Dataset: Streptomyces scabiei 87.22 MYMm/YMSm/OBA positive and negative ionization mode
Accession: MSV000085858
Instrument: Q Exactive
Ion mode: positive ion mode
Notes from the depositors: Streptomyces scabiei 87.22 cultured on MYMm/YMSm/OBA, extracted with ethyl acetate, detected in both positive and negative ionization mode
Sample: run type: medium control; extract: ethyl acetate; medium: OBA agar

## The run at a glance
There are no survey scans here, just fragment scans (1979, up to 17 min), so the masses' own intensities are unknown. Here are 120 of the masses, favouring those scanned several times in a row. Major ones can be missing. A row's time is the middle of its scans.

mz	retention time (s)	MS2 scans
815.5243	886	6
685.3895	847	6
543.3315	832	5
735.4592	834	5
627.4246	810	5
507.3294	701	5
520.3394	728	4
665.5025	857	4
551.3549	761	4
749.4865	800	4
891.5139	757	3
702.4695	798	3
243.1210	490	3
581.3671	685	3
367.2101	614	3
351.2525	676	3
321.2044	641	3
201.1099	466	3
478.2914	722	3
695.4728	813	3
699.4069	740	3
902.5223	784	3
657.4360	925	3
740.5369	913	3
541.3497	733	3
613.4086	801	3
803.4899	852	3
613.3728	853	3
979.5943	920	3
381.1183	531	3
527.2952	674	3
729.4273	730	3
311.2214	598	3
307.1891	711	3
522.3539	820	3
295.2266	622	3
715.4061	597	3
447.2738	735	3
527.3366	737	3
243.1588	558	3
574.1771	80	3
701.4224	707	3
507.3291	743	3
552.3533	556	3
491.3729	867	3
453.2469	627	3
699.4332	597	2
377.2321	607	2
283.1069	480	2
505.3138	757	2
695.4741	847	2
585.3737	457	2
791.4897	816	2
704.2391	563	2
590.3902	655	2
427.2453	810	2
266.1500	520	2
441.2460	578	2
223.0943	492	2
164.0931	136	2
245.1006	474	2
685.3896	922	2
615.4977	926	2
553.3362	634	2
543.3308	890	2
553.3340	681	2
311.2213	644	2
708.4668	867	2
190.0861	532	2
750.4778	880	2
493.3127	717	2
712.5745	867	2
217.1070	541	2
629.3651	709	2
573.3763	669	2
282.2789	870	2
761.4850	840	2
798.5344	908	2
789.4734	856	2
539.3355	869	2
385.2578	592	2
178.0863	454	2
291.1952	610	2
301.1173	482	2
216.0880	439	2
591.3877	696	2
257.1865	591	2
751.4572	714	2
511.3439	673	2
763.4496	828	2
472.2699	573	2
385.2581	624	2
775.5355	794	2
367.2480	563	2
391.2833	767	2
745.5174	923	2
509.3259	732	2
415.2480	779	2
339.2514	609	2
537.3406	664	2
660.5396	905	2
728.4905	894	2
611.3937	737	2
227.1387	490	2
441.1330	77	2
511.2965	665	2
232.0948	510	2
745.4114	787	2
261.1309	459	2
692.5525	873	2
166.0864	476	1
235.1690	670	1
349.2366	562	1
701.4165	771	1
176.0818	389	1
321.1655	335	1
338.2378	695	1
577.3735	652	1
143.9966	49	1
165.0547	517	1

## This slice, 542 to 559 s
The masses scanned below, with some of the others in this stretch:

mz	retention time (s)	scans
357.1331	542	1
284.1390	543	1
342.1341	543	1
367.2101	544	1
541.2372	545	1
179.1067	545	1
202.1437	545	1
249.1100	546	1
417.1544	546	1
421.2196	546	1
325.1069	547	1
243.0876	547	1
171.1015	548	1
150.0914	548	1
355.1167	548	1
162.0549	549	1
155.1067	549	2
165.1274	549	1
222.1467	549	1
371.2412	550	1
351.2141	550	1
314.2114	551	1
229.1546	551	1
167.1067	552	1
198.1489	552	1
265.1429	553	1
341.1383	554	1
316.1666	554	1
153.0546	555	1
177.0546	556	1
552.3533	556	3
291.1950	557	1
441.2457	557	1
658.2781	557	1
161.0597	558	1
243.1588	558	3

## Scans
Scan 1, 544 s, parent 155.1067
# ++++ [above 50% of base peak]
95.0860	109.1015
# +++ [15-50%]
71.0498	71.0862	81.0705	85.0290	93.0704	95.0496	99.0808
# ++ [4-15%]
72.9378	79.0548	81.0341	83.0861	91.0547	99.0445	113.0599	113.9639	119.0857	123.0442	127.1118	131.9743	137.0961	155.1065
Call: C9H15O2+; most likely C9H14O2 as [M+H]+. No structure assigned. Confidence 0.90.
Peak assignments:
  71.0498 C4H7O+
  71.0862 C5H11+
  79.0548 C6H7+
  81.0341 C5H5O+
  81.0705 C6H9+
  83.0861 C6H11+
  85.0290 C4H5O2+
  91.0547 C7H7+
  93.0704 C7H9+
  95.0496 C6H7O+
  95.0860 C7H11+
  99.0445 C5H7O2+
  99.0808 C6H11O+
  109.1015 C8H13+
  113.0599 C6H9O2+
  119.0857 C9H11+
  127.1118 C8H15O+
  137.0961 C9H13O+
  155.1065 precursor
Possible structures for C9H14O2 [M+H]+ (probability):
  5-pent-1-enyloxolan-2-one, CCCC=CC1CCC(=O)O1: 7%
  5-(3-methylbut-1-enyl)oxolan-2-one, CC(C)C=CC1CCC(=O)O1: 4%
  something else: 89%

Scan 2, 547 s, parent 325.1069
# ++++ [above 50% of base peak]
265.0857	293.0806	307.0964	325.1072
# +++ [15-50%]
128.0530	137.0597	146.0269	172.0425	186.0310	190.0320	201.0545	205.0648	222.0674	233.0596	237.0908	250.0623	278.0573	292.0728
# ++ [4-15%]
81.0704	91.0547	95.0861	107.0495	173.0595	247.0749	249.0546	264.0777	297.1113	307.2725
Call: Ion formula C19H17O5+; adduct and structure open. Confidence 1.00.
Peak assignments:
  81.0704 C6H9+
  91.0547 C7H7+
  95.0861 C7H11+
  107.0495 C7H7O+
  137.0597 C8H9O2+
  173.0595 C11H9O2+
  186.0310 C11H6O3+•
  201.0545 C12H9O3+
  205.0648 C15H9O+
  222.0674 C15H10O2+•
  233.0596 C16H9O2+
  237.0908 C16H13O2+
  247.0749 C17H11O2+
  249.0546 C16H9O3+
  250.0623 C16H10O3+•
  264.0777 C17H12O3+•
  265.0857 C17H13O3+
  278.0573 C17H10O4+•
  292.0728 C18H12O4+•
  293.0806 C18H13O4+
  307.0964 C19H15O4+
  325.1072 precursor

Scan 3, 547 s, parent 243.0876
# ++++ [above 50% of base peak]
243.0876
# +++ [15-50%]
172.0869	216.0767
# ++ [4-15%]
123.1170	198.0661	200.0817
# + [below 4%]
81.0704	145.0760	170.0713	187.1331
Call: Level 2: lumichrome | C12H10N4O2 | [M+H]+ | c1(=O)[nH]c(=O)[nH]c2nc3cc(C)c(C)cc3nc12 Isomers are not excluded. Compound class: Organoheterocyclic compounds > Pteridines and derivatives.
Peak assignments:
  145.0760 C9H9N2+
  170.0713 C10H8N3+
  172.0869 C10H10N3+
  198.0661 C11H8N3O+
  200.0817 C11H10N3O+
  216.0767 C11H10N3O2+
  243.0876 precursor

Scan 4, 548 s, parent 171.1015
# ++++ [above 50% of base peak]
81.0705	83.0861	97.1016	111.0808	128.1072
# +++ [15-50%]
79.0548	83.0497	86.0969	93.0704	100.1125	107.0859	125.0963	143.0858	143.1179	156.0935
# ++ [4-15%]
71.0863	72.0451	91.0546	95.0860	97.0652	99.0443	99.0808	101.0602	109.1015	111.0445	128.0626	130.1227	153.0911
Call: Mass differences fit CH2O2 to 125.0963, C2H4O2 to 111.0808, CH2O2 + H2O to 107.0859, C2H2O3 to 97.1016. Low-mass fragments fit 125.0963 C8H13O+, 111.0808 C7H11O+, 111.0445 C6H7O2+, 109.1015 C8H13+, 107.0859 C8H11+, 101.0602 C5H9O2+, 99.0808 C6H11O+, 99.0443 C5H7O2+, 97.1016 C7H13+, 97.0652 C6H9O+, 95.0860 C7H11+, 93.0704 C7H9+, 83.0861 C6H11+, 83.0497 C5H7O+, 81.0705 C6H9+, 79.0548 C6H7+.

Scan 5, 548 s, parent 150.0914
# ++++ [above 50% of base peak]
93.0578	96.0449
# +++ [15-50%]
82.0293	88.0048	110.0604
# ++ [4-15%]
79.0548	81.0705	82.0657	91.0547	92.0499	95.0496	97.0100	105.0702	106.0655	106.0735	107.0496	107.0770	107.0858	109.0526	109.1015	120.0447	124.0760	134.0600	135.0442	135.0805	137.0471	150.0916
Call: Ion formula C9H12NO+; adduct and structure open. Confidence 1.00.
Peak assignments:
  79.0548 C6H7+
  81.0705 C6H9+
  82.0293 C4H4NO+
  82.0657 C5H8N+
  91.0547 C7H7+
  92.0499 C6H6N+
  93.0578 C6H7N+•
  95.0496 C6H7O+
  96.0449 C5H6NO+
  105.0702 C8H9+
  106.0655 C7H8N+
  107.0496 C7H7O+
  107.0858 C8H11+
  109.0526 C6H7NO+•
  110.0604 C6H8NO+
  120.0447 C7H6NO+
  124.0760 C7H10NO+
  134.0600 C8H8NO+
  150.0916 precursor

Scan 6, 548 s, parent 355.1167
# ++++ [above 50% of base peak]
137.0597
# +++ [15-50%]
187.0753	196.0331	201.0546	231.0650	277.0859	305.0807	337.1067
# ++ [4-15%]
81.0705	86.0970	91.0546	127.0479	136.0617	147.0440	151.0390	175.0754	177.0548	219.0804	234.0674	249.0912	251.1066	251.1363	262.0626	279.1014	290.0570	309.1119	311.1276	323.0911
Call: Ion formula C20H19O6+; adduct and structure open. Confidence 1.00.
Peak assignments:
  81.0705 C6H9+
  91.0546 C7H7+
  137.0597 C8H9O2+
  147.0440 C9H7O2+
  151.0390 C8H7O3+
  175.0754 C11H11O2+
  177.0548 C10H9O3+
  187.0753 C12H11O2+
  201.0546 C12H9O3+
  219.0804 C16H11O+
  231.0650 C13H11O4+
  249.0912 C17H13O2+
  251.1066 C17H15O2+
  277.0859 C18H13O3+
  279.1014 C18H15O3+
  290.0570 C18H10O4+•
  305.0807 C19H13O4+
  309.1119 C19H17O4+
  311.1276 C19H19O4+
  323.0911 C19H15O5+
  337.1067 C20H17O5+

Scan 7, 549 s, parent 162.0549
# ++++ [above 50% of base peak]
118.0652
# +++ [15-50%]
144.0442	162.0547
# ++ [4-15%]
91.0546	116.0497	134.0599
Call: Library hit: Indole-3-carboxylic acid; C9H7NO2; [M+H]+; O=C(O)c1c[nH]c2ccccc12. Compound class: Indoles and derivatives.
Peak assignments:
  91.0546 C7H7+
  116.0497 C8H6N+
  118.0652 C8H8N+
  134.0599 C8H8NO+
  144.0442 C9H6NO+
  162.0547 precursor

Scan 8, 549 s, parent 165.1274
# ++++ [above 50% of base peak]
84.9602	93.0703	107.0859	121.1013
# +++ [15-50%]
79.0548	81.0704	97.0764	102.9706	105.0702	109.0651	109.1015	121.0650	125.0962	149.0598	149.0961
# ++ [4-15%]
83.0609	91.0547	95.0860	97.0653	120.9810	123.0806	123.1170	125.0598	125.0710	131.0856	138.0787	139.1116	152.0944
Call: Ion formula C11H17O+; adduct and structure open. Confidence 1.00.
Peak assignments:
  79.0548 C6H7+
  81.0704 C6H9+
  91.0547 C7H7+
  93.0703 C7H9+
  95.0860 C7H11+
  97.0653 C6H9O+
  105.0702 C8H9+
  107.0859 C8H11+
  109.0651 C7H9O+
  109.1015 C8H13+
  121.0650 C8H9O+
  121.1013 C9H13+
  123.0806 C8H11O+
  123.1170 C9H15+
  125.0962 C8H13O+
  131.0856 C10H11+
  139.1116 C9H15O+
  149.0961 C10H13O+

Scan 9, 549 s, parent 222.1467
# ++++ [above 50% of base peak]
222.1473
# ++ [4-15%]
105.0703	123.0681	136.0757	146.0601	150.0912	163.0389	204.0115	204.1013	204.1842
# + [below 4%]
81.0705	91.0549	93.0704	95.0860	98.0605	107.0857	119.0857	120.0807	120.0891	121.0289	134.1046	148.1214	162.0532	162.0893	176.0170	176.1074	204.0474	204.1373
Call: Mass differences fit H2O to 204.1373. Low-mass fragments fit 150.0912 C9H12NO+, 98.0605 C5H8NO+, 95.0860 C7H11+, 81.0705 C6H9+.

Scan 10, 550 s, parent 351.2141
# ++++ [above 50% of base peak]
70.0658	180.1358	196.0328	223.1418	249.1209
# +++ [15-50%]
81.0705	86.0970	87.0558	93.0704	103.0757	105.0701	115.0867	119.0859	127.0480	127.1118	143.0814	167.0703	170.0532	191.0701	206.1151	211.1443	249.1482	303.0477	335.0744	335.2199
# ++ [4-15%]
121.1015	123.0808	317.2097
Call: Low-mass fragments fit 143.0814 C6H11N2O2+, 127.1118 C8H15O+, 123.0808 C8H11O+, 121.1015 C9H13+, 119.0859 C9H11+, 115.0867 C5H11N2O+, 105.0701 C8H9+, 103.0757 C5H11O2+, 93.0704 C7H9+, 87.0558 C3H7N2O+, 86.0970 C5H12N+, 81.0705 C6H9+. Possible markers: 86.0970 (leucine or isoleucine immonium).

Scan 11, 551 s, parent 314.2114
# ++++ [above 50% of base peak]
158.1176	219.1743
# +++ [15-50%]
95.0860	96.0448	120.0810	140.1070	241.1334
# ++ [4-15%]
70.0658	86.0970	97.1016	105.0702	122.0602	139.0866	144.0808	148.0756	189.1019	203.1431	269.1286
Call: C20H28NO2+; most likely C20H27NO2 as [M+H]+. No structure assigned. Confidence 0.86.
Peak assignments:
  70.0658 C4H8N+
  86.0970 C5H12N+
  95.0860 C7H11+
  96.0448 C5H6NO+
  97.1016 C7H13+
  105.0702 C8H9+
  120.0810 C8H10N+
  122.0602 C7H8NO+
  140.1070 C8H14NO+
  144.0808 C10H10N+
  148.0756 C9H10NO+
  158.1176 C8H16NO2+
  203.1431 C14H19O+
  219.1743 C15H23O+

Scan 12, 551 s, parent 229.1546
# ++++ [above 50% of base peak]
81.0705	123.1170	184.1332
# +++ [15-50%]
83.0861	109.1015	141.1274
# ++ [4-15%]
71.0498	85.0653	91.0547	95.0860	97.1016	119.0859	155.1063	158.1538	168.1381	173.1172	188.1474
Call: Best ion formula, uncertain: C11H21N2O3+. Confidence 0.86.
Peak assignments:
  71.0498 C4H7O+
  81.0705 C6H9+
  83.0861 C6H11+
  85.0653 C5H9O+
  91.0547 C7H7+
  95.0860 C7H11+
  97.1016 C7H13+
  109.1015 C8H13+
  119.0859 C9H11+
  123.1170 C9H15+
  141.1274 C9H17O+
  155.1063 C9H15O2+
  158.1538 C9H20NO+
  168.1381 C10H18NO+
  173.1172 C9H17O3+
  184.1332 C10H18NO2+

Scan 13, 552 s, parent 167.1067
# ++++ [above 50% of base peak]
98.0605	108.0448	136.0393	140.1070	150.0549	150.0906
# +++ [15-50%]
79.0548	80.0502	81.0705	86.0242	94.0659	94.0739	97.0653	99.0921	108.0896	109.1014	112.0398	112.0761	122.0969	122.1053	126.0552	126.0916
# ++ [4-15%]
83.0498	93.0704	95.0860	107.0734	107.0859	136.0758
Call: C10H15O2+; most likely C10H14O2 as [M+H]+. No structure assigned. Much of the strong signal is not assigned to this ion.

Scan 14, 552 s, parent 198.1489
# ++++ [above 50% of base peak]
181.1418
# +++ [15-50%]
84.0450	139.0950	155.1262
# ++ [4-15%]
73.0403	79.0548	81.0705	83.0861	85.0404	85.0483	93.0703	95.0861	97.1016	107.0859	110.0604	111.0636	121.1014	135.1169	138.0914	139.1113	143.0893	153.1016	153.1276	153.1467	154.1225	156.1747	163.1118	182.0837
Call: Best ion formula, uncertain: C11H20NO2+. Much of the strong signal is not assigned to this ion.

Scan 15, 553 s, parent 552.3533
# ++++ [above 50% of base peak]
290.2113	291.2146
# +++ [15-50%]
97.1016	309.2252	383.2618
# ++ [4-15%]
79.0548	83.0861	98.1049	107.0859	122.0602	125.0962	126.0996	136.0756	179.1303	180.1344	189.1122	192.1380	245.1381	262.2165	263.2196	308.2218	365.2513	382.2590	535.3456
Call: Best ion formula, uncertain: C30H50NO8+.

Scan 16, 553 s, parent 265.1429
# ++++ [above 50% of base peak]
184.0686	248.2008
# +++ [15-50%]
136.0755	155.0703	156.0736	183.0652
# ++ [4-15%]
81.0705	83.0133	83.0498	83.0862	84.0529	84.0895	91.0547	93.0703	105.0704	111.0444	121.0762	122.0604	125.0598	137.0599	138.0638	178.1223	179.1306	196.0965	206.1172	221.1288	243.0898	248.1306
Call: Low-mass fragments fit 155.0703 C8H11O3+, 137.0599 C8H9O2+, 111.0444 C6H7O2+, 93.0703 C7H9+, 83.0862 C6H11+, 83.0498 C5H7O+, 83.0133 C4H3O2+.

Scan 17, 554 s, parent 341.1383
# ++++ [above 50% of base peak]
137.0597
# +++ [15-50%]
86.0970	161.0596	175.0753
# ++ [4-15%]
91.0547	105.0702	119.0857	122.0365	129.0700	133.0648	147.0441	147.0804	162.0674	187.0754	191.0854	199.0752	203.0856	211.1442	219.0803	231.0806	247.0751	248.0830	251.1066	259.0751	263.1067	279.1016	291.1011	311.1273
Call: Formula only (level 4): ion C20H21O5+; adduct uncertain.
Peak assignments:
  91.0547 C7H7+
  105.0702 C8H9+
  119.0857 C9H11+
  129.0700 C10H9+
  133.0648 C9H9O+
  137.0597 C8H9O2+
  147.0441 C9H7O2+
  147.0804 C10H11O+
  161.0596 C10H9O2+
  175.0753 C11H11O2+
  187.0754 C12H11O2+
  191.0854 C15H11+
  199.0752 C13H11O2+
  203.0856 C16H11+
  219.0803 C16H11O+
  231.0806 C17H11O+
  247.0751 C17H11O2+
  251.1066 C17H15O2+
  259.0751 C18H11O2+
  263.1067 C18H15O2+
  279.1016 C18H15O3+

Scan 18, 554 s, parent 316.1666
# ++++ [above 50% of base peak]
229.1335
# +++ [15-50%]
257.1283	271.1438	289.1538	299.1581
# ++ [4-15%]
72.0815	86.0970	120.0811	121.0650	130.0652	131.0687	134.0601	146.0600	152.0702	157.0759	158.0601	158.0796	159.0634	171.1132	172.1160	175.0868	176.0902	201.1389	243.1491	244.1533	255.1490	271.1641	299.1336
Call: Low-mass fragments fit 171.1132 C8H15N2O2+, 158.0601 C10H8NO+, 157.0759 C10H9N2+, 146.0600 C9H8NO+, 130.0652 C9H8N+, 121.0650 C8H9O+, 120.0811 C8H10N+, 86.0970 C5H12N+.

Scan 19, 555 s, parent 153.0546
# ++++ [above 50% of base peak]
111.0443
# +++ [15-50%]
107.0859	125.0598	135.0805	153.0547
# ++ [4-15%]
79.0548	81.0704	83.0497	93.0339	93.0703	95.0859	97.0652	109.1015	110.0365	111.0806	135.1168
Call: C8H9O3+; most likely C8H8O3 as [M+H]+. No structure assigned. Confidence 0.72.
Peak assignments:
  79.0548 C6H7+
  81.0704 C6H9+
  83.0497 C5H7O+
  93.0339 C6H5O+
  97.0652 C6H9O+
  111.0443 C6H7O2+
  125.0598 C7H9O2+
  153.0547 precursor
Possible structures for C8H8O3 [M+H]+ (probability):
  Vanillin, COc1cc(C=O)ccc1O: 10%
  something else: 90%

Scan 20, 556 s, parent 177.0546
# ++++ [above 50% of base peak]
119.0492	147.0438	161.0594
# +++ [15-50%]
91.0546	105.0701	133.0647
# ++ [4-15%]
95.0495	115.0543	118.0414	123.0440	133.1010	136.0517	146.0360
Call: Ion formula C10H9O3+; adduct and structure open. Confidence 1.00.
Peak assignments:
  91.0546 C7H7+
  95.0495 C6H7O+
  105.0701 C8H9+
  115.0543 C9H7+
  119.0492 C8H7O+
  123.0440 C7H7O2+
  133.0647 C9H9O+
  146.0360 C9H6O2+•
  147.0438 C9H7O2+

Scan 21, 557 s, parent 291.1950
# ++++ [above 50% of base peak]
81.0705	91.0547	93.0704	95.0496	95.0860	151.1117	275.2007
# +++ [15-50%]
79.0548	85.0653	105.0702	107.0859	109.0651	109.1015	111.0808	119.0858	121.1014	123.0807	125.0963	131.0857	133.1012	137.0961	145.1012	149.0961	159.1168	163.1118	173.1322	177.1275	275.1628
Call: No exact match. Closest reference: FA 18:4 ([M+H]+ 277.2162), shifted by +13.9793 (+O -H2). 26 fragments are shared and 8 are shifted. That gives C18H26O3 ([M+H]+). The scaffold is a hypothesis.
Peak assignments:
  79.0548 C6H7+
  81.0705 C6H9+
  85.0653 C5H9O+
  91.0547 C7H7+
  93.0704 C7H9+
  95.0496 C6H7O+
  95.0860 C7H11+
  105.0702 C8H9+
  107.0859 C8H11+
  109.0651 C7H9O+
  109.1015 C8H13+
  111.0808 C7H11O+
  119.0858 C9H11+
  121.1014 C9H13+
  123.0807 C8H11O+
  131.0857 C10H11+
  133.1012 C10H13+
  137.0961 C9H13O+
  145.1012 C11H13+
  149.0961 C10H13O+
  151.1117 C10H15O+
  159.1168 C12H15+
  163.1118 C11H15O+
  177.1275 C12H17O+

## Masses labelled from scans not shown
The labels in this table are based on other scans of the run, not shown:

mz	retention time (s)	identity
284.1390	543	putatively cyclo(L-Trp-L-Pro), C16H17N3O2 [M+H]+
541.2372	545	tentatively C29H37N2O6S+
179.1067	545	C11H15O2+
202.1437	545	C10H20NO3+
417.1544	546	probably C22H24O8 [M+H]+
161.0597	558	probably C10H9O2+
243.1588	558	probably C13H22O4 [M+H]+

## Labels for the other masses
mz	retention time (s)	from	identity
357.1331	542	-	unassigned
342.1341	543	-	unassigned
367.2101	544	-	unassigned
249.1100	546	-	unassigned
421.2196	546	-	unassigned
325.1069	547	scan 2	C19H17O5+
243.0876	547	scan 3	putatively lumichrome, C12H10N4O2 [M+H]+
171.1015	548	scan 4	unassigned
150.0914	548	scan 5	C9H12NO+
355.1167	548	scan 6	C20H19O6+
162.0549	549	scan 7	putatively Indole-3-carboxylic acid, C9H7NO2 [M+H]+
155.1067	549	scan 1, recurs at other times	probably C9H14O2 [M+H]+ (perhaps background, or a peak's tail)
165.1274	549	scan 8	C11H17O+
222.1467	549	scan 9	unassigned
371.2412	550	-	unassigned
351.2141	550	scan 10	unassigned
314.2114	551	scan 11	probably C20H27NO2 [M+H]+
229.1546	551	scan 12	tentatively C11H21N2O3+
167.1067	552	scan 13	probably C10H14O2 [M+H]+ (the spectrum may be mixed)
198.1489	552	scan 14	tentatively C11H20NO2+ (the spectrum may be mixed)
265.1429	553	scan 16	unassigned
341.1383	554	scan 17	C20H21O5+
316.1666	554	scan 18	unassigned
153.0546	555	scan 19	probably C8H8O3 [M+H]+
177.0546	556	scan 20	C10H9O3+
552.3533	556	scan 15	tentatively C30H50NO8+
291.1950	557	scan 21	probably C18H26O3 [M+H]+
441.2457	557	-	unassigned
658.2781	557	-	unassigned